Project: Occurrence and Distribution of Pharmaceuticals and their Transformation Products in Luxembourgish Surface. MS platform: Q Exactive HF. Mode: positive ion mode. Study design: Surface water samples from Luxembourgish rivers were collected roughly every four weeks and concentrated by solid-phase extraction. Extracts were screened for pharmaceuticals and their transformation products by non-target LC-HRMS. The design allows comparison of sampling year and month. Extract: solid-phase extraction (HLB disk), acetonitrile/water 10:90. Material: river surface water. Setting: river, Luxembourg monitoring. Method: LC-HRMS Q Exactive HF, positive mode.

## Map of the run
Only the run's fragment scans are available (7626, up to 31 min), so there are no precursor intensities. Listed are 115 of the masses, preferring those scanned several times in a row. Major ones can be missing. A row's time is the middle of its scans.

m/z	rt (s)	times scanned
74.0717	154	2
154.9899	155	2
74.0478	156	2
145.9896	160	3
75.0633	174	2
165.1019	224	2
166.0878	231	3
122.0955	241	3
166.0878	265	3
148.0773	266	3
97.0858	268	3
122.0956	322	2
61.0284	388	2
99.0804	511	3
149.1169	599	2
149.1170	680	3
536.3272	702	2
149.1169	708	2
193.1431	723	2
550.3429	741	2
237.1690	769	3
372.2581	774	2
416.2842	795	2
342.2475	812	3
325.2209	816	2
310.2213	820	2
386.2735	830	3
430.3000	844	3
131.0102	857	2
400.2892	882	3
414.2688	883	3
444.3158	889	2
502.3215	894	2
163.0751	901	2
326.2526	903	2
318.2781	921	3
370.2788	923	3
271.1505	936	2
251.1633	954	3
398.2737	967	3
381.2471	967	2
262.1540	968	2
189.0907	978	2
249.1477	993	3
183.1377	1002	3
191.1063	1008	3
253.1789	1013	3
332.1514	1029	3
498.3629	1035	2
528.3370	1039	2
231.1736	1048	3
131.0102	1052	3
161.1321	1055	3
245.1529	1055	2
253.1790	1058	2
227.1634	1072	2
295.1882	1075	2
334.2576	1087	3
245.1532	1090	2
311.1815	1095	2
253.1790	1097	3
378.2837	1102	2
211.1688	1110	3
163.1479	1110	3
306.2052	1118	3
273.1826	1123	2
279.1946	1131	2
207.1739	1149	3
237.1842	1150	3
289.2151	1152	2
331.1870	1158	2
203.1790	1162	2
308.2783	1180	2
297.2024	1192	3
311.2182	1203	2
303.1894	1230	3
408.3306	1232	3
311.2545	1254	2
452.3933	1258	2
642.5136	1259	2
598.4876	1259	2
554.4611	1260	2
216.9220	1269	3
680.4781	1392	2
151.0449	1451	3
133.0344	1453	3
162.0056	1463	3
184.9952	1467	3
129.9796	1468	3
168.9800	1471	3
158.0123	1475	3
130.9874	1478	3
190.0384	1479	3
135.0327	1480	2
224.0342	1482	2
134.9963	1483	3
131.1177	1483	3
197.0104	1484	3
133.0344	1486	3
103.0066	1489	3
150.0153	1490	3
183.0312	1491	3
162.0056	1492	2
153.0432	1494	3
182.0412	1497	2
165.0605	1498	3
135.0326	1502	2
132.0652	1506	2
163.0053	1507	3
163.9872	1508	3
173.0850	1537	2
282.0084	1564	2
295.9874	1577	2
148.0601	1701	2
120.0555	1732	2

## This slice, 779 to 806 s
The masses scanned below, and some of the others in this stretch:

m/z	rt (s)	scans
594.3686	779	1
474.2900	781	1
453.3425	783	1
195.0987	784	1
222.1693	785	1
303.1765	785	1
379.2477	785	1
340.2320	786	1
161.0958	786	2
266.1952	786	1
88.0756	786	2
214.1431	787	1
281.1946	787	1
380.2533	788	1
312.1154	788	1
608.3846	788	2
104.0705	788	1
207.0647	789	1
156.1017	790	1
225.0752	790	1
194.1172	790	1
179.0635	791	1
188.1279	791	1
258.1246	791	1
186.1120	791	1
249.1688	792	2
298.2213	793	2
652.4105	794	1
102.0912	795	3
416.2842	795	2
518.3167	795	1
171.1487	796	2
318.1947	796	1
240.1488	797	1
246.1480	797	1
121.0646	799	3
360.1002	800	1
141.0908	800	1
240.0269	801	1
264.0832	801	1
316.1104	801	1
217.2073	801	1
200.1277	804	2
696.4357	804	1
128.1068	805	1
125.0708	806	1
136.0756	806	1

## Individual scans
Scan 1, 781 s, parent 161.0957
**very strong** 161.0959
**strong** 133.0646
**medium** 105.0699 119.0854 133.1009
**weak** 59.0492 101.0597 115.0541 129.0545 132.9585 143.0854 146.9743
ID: Ion formula C11H13O+; adduct and structure open. Confidence 1.00.
Peaks: 59.0492 C3H7O+; 105.0699 C8H9+ (loss of C3H4O); 115.0541 C9H7+ (loss of C2H6O); 119.0854 C9H11+ (loss of C2H2O); 133.0646 C9H9O+ (loss of C2H4); 133.1009 C10H13+ (loss of CO); 143.0854 C11H11+ (loss of H2O); 161.0959 C11H13O+ precursor

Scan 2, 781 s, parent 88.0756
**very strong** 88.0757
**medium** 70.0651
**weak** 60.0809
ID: Likely formula C4H9NO ([M+H]+, ion C4H10NO+). Confidence 0.99.
Candidates for C4H9NO [M+H]+, with the chance of each: 0.34 2-(1-Aziridinyl)ethanol, OCCN1CC1; 0.10 3-amino-2-methylprop-2-en-1-ol, CC(=CN)CO; 0.09 (1-methylaziridin-2-yl)methanol, CN1CC1CO; 0.47 other
Peaks: 60.0809 C3H10N+ (loss of CO); 70.0651 C4H8N+ (loss of H2O); 88.0757 C4H10NO+ precursor

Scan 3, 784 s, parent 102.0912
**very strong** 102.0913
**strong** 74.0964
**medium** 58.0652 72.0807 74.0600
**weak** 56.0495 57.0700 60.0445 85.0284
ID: Ion formula C5H12NO+; adduct and structure open. Confidence 1.00.
Peaks: 56.0495 C3H6N+ (loss of C2H6O); 57.0700 C4H9+ (loss of CH3NO); 58.0652 C3H8N+ (loss of C2H4O); 60.0445 C2H6NO+ (loss of C3H6); 72.0807 C4H10N+ (loss of CH2O); 74.0600 C3H8NO+ (loss of C2H4); 74.0964 C4H12N+ (loss of CO); 102.0913 C5H12NO+ precursor

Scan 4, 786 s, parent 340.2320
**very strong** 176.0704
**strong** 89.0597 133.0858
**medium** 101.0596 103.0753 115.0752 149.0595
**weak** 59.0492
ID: Fragments with one fitting formula: 89.0597 C4H9O2+. Ranked ion formulas (unconfirmed): C15H34NO7+, score 0.36. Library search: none.

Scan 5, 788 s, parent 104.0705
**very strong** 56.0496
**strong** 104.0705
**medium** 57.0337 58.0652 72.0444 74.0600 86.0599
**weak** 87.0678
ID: Likely formula C4H9NO2 ([M+H]+, ion C4H10NO2+). Confidence 0.89.
Peaks: 56.0496 C3H6N+ (loss of CH4O2); 57.0337 C3H5O+ (loss of CH5NO); 58.0652 C3H8N+ (loss of CH2O2); 72.0444 C3H6NO+ (loss of CH4O); 74.0600 C3H8NO+ (loss of CH2O); 86.0599 C4H8NO+ (loss of H2O); 104.0705 C4H10NO2+ precursor

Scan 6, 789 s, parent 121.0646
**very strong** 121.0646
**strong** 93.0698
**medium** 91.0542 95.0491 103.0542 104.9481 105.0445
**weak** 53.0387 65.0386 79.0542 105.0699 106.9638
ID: Ion formula C8H9O+; adduct and structure open. Confidence 1.00.
Peaks: 53.0387 C4H5+ (loss of C4H4O); 65.0386 C5H5+ (loss of C3H4O); 79.0542 C6H7+ (loss of C2H2O); 91.0542 C7H7+ (loss of CH2O); 93.0698 C7H9+ (loss of CO); 95.0491 C6H7O+ (loss of C2H2); 103.0542 C8H7+ (loss of H2O); 121.0646 C8H9O+ precursor

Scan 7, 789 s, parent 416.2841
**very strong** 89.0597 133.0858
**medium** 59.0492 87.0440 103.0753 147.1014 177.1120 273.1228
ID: Likely formula C18H38O9 ([M+NH4]+, ion C18H42NO9+). Confidence 0.98. Class: Organooxygen compounds.
Candidates for C18H38O9 [M+NH4]+, with the chance of each: 0.13 CC(O)COC(C)COCCOCCOCCOCCOCCOCCO (in silico); 0.05 COCCOCCOCCOCCOCCOCCOCCOCCCO; 0.05 COCCOCCOCCOCCOCCOCCOCCOCCOC; 0.03 CC(CO)OCC(C)OCCOCCOCCOCCOCCOCCO (in silico); 0.74 other
Peaks: 59.0492 C3H7O+; 87.0440 C4H7O2+; 89.0597 C4H9O2+; 103.0753 C5H11O2+; 133.0858 C6H13O3+; 147.1014 C7H15O3+; 177.1120 C8H17O4+

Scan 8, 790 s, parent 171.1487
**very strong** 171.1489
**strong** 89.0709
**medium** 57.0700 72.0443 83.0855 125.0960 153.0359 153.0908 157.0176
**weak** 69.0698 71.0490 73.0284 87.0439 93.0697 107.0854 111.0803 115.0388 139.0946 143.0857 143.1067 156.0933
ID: Likely formula C9H18N2O ([M+H]+, ion C9H19N2O+). Confidence 0.96.
Candidates for C9H18N2O [M+H]+, with the chance of each: 0.21 3-Cyclohexyl-1,1-dimethylurea, CN(C)C(=O)NC1CCCCC1; 0.79 other
Peaks: 57.0700 C4H9+; 69.0698 C5H9+; 71.0490 C4H7O+; 72.0443 C3H6NO+ (loss of C6H13N); 83.0855 C6H11+ (loss of C3H8N2O); 89.0709 C3H9N2O+ (loss of C6H10); 93.0697 C7H9+; 107.0854 C8H11+; 111.0803 C7H11O+ (loss of C2H8N2); 125.0960 C8H13O+ (loss of CH6N2); 171.1489 C9H19N2O+ precursor

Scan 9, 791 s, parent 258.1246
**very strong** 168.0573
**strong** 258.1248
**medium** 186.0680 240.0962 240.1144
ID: Likely formula C13H20ClNO2 ([M+H]+, ion C13H21ClNO2+). Confidence 0.96. Class: Benzene and substituted derivatives.
Candidates for C13H20ClNO2 [M+H]+, with the chance of each: 0.15 CC(NC(C)(C)CO)C(O)c1ccc(Cl)cc1; 0.13 CC(NC(C)(C)CO)C(O)c1cccc(Cl)c1; 0.72 other
Peaks: 168.0573 C9H11ClN+ (loss of C4H10O2); 186.0680 C9H13ClNO+ (loss of C4H8O); 240.1144 C13H19ClNO+ (loss of H2O); 258.1248 C13H21ClNO2+ precursor

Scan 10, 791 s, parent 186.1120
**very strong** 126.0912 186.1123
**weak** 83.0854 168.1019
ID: Likely formula C9H15NO3 ([M+H]+, ion C9H16NO3+). Confidence 0.94.
Peaks: 83.0854 C6H11+; 126.0912 C7H12NO+ (loss of C2H4O2); 168.1019 C9H14NO2+ (loss of H2O); 186.1123 C9H16NO3+ precursor

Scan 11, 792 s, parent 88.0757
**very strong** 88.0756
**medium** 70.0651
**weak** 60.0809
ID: Likely formula C4H9NO ([M+H]+, ion C4H10NO+). Confidence 0.97.
Candidates for C4H9NO [M+H]+, with the chance of each: 0.22 Morpholine, C1COCCN1; 0.06 2-(1-Aziridinyl)ethanol, OCCN1CC1; 0.72 other
Peaks: 60.0809 C3H10N+ (loss of CO); 70.0651 C4H8N+ (loss of H2O); 88.0756 C4H10NO+ precursor

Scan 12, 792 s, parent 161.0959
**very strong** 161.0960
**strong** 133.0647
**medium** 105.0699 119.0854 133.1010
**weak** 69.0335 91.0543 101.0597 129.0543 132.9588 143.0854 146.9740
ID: Ion formula C11H13O+; adduct and structure open. Confidence 1.00.
Peaks: 69.0335 C4H5O+ (loss of C7H8); 91.0543 C7H7+ (loss of C4H6O); 105.0699 C8H9+ (loss of C3H4O); 119.0854 C9H11+ (loss of C2H2O); 133.0647 C9H9O+ (loss of C2H4); 133.1010 C10H13+ (loss of CO); 143.0854 C11H11+ (loss of H2O); 161.0960 C11H13O+ precursor

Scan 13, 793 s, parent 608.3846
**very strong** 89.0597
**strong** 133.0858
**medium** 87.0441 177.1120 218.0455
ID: Formula C26H54O14, ion [M+NH4]+. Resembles HO-PEG13-OH (OCCOCCOCCOCCOCCOCCOCCOCCOCCOCCOCCOCCOCCO) but not peak for peak; possibly an isomer.
Peaks: 87.0441 C4H7O2+; 89.0597 C4H9O2+; 133.0858 C6H13O3+; 177.1120 C8H17O4+

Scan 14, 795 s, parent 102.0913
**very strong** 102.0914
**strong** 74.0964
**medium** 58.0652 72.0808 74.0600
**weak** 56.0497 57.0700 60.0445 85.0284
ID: Ion formula C5H12NO+; adduct and structure open. Possibly formed in the source. Confidence 1.00.
Peaks: 56.0497 C3H6N+ (loss of C2H6O); 57.0700 C4H9+ (loss of CH3NO); 58.0652 C3H8N+ (loss of C2H4O); 60.0445 C2H6NO+ (loss of C3H6); 72.0808 C4H10N+ (loss of CH2O); 74.0600 C3H8NO+ (loss of C2H4); 74.0964 C4H12N+ (loss of CO); 102.0914 C5H12NO+ precursor

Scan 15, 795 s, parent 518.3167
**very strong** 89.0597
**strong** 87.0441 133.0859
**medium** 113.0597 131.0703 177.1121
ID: Likely formula C22H44O12 ([M+NH4]+, ion C22H48NO12+). Confidence 0.96.
Candidates, with the chance of each: 0.10 COC(=O)CCOCCOCCOCCOCCOCCOCCOCCOCCOCCO as [M+NH4]+; 0.07 OCCOCCOCCOCCOCCOC=COCCOCCOCCOCCOCCO as [M+NH4]+ (in silico); 0.03 NOCCOCCOCCOCCOCCOCCOCCOCCOCCOCCOCCO as [M+H]+; 0.80 other
Peaks: 87.0441 C4H7O2+; 89.0597 C4H9O2+; 113.0597 C6H9O2+; 131.0703 C6H11O3+; 133.0859 C6H13O3+; 177.1121 C8H17O4+

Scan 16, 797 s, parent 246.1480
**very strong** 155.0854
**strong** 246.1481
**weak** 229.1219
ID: Ion formula C15H20NO2+; adduct and structure open. Confidence 0.99.
Peaks: 155.0854 C12H11+ (loss of C3H9NO2); 229.1219 C15H17O2+ (loss of NH3); 246.1481 C15H20NO2+ precursor

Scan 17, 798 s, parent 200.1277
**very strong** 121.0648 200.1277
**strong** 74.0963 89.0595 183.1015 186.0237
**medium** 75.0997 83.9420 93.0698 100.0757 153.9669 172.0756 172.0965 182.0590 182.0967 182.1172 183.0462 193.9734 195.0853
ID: Ion formula C10H18NO3+; adduct and structure open. Confidence 0.99. Class: Phenol ethers.
Peaks: 89.0595 C4H9O2+; 93.0698 C7H9+; 121.0648 C8H9O+; 172.0965 C8H14NO3+ (loss of C2H4); 182.1172 C10H16NO2+ (loss of H2O); 183.1015 C10H15O3+ (loss of NH3); 200.1277 C10H18NO3+ precursor

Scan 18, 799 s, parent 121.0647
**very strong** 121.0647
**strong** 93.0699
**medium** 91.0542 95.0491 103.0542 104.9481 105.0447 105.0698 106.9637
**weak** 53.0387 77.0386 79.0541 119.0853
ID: Ion formula C8H9O+; adduct and structure open. Possibly formed in the source. Confidence 1.00.
Peaks: 53.0387 C4H5+ (loss of C4H4O); 77.0386 C6H5+ (loss of C2H4O); 79.0541 C6H7+ (loss of C2H2O); 91.0542 C7H7+ (loss of CH2O); 93.0699 C7H9+ (loss of CO); 95.0491 C6H7O+ (loss of C2H2); 103.0542 C8H7+ (loss of H2O); 121.0647 C8H9O+ precursor

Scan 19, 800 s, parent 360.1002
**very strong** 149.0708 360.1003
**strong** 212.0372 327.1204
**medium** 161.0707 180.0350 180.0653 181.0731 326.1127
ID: Neutral formula C17H17N3O4S ([M+H]+); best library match Omeprazole sulfide 5-carboxylic acid, SMILES COc1ccc2[nH]c(SCc3ncc(C(=O)O)c(OC)c3C)nc2c1.
Peaks: 149.0708 C8H9N2O+; 161.0707 C9H9N2O+; 180.0653 C9H10NO3+; 181.0731 C9H11NO3+•; 212.0372 C9H10NO3S+; 326.1127 C17H16N3O4+ (loss of H2S); 327.1204 C17H17N3O4+•; 360.1003 C17H18N3O4S+ precursor

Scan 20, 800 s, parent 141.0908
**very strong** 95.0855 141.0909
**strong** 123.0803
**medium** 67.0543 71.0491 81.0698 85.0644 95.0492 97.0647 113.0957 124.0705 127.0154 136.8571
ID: Ion formula C8H13O2+; adduct and structure open. Confidence 1.00.
Peaks: 67.0543 C5H7+ (loss of C3H6O2); 71.0491 C4H7O+ (loss of C4H6O); 81.0698 C6H9+ (loss of C2H4O2); 85.0644 C5H9O+ (loss of C3H4O); 95.0492 C6H7O+ (loss of C2H6O); 95.0855 C7H11+ (loss of CH2O2); 97.0647 C6H9O+ (loss of C2H4O); 113.0957 C7H13O+ (loss of CO); 123.0803 C8H11O+ (loss of H2O); 141.0909 C8H13O2+ precursor

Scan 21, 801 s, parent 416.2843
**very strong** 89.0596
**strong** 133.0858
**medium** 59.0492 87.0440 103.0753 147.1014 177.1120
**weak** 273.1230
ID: Likely formula C18H38O9 ([M+NH4]+, ion C18H42NO9+). Confidence 0.99. Class: Organooxygen compounds.
Candidates for C18H38O9 [M+NH4]+, with the chance of each: 0.13 CC(O)COC(C)COCCOCCOCCOCCOCCOCCO (in silico); 0.05 COCCOCCOCCOCCOCCOCCOCCOCCCO; 0.05 COCCOCCOCCOCCOCCOCCOCCOCCOC; 0.03 CC(CO)OCC(C)OCCOCCOCCOCCOCCOCCO (in silico); 0.74 other
Peaks: 59.0492 C3H7O+; 87.0440 C4H7O2+; 89.0596 C4H9O2+; 103.0753 C5H11O2+; 133.0858 C6H13O3+; 147.1014 C7H15O3+; 177.1120 C8H17O4+

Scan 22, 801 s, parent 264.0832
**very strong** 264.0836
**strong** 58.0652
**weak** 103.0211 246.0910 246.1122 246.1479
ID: [M+Na]+ of C11H15NO5; probably methocarbamol, COc1ccccc1OCC(O)COC(N)=O or a near isomer. Confidence 0.85. Class: Phenol ethers. Another ion of the same compound would help confirm this.
Peaks: 58.0652 C3H8N+; 264.0836 C11H15NNaO5+ precursor

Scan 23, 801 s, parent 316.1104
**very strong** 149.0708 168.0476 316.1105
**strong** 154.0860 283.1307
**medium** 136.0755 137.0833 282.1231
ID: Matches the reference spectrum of Omeprazole 4-desmethylthioether. Formula C16H17N3O2S, ion [M+H]+, structure COc1ccc2[nH]c(SCc3ncc(C)c(O)c3C)nc2c1. Class: Benzimidazoles.
Peaks: 136.0755 C8H10NO+; 137.0833 C8H11NO+•; 149.0708 C8H9N2O+; 168.0476 C8H10NOS+; 282.1231 C16H16N3O2+ (loss of H2S); 283.1307 C16H17N3O2+•; 316.1105 C16H18N3O2S+ precursor

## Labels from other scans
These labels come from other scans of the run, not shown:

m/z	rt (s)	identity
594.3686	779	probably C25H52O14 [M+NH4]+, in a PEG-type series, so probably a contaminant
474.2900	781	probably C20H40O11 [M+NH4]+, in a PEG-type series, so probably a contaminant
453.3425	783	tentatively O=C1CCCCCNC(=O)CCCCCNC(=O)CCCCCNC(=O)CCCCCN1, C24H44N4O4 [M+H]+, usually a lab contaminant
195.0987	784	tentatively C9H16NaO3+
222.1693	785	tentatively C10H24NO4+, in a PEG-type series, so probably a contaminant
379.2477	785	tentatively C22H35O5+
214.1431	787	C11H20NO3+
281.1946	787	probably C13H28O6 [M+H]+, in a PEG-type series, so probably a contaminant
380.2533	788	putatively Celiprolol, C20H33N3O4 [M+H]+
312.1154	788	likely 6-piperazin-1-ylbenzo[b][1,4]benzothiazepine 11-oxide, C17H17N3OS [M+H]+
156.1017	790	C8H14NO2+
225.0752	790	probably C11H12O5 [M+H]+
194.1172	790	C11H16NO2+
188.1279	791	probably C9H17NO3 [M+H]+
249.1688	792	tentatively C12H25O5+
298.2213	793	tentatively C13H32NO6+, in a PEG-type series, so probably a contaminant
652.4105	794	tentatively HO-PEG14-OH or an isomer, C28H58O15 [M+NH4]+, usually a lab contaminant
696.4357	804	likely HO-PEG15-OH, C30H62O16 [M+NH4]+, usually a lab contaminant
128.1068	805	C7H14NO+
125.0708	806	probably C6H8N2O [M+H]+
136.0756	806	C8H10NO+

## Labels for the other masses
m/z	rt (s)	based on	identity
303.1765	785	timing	probably [M+Na]+ of the molecule that gives 281.1946 (C13H28O6), in a PEG-type series, so probably a contaminant
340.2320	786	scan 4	unlabelled
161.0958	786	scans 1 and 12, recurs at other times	C11H13O+ (perhaps background, or a peak's tail)
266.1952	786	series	likely a PEG-type polymer or detergent, one of a series 44.026 Da apart in neutral mass
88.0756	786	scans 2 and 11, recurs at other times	probably C4H9NO [M+H]+ (perhaps background, or a peak's tail)
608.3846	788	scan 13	tentatively HO-PEG13-OH or an isomer, C26H54O14 [M+NH4]+, usually a lab contaminant
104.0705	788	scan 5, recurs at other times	probably C4H9NO2 [M+H]+ (perhaps background, or a peak's tail)
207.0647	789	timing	probably [M+H-H2O]+ of the molecule that gives 225.0752 (C11H12O5)
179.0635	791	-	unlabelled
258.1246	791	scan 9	probably C13H20ClNO2 [M+H]+
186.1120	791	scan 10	probably C9H15NO3 [M+H]+
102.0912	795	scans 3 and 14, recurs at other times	C5H12NO+ (perhaps background, or a peak's tail)
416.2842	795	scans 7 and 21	probably C18H38O9 [M+NH4]+, in a PEG-type series, so probably a contaminant
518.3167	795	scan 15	probably C22H44O12 [M+NH4]+, in a PEG-type series, so probably a contaminant
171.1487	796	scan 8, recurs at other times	probably C9H18N2O [M+H]+ (perhaps background, or a peak's tail)
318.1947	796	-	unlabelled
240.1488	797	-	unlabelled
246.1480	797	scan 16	C15H20NO2+
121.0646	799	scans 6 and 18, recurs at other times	C8H9O+ (perhaps background, or a peak's tail)
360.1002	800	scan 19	putatively Omeprazole sulfide 5-carboxylic acid, C17H17N3O4S [M+H]+
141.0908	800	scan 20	C8H13O2+
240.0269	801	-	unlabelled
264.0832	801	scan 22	likely methocarbamol or an isomer, C11H15NO5 [M+Na]+
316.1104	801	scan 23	putatively Omeprazole 4-desmethylthioether, C16H17N3O2S [M+H]+
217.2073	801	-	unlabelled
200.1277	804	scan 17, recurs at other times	C10H18NO3+ (perhaps background, or a peak's tail)

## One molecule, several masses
- At 787 s, 2 masses probably come from one molecule, C13H28O6, in a PEG-type series, so probably a contaminant: 281.1946 [M+H]+ and 303.1765 [M+Na]+.
- At 790 s, 2 masses probably come from one molecule, C11H12O5: 225.0752 [M+H]+ and 207.0647 [M+H-H2O]+.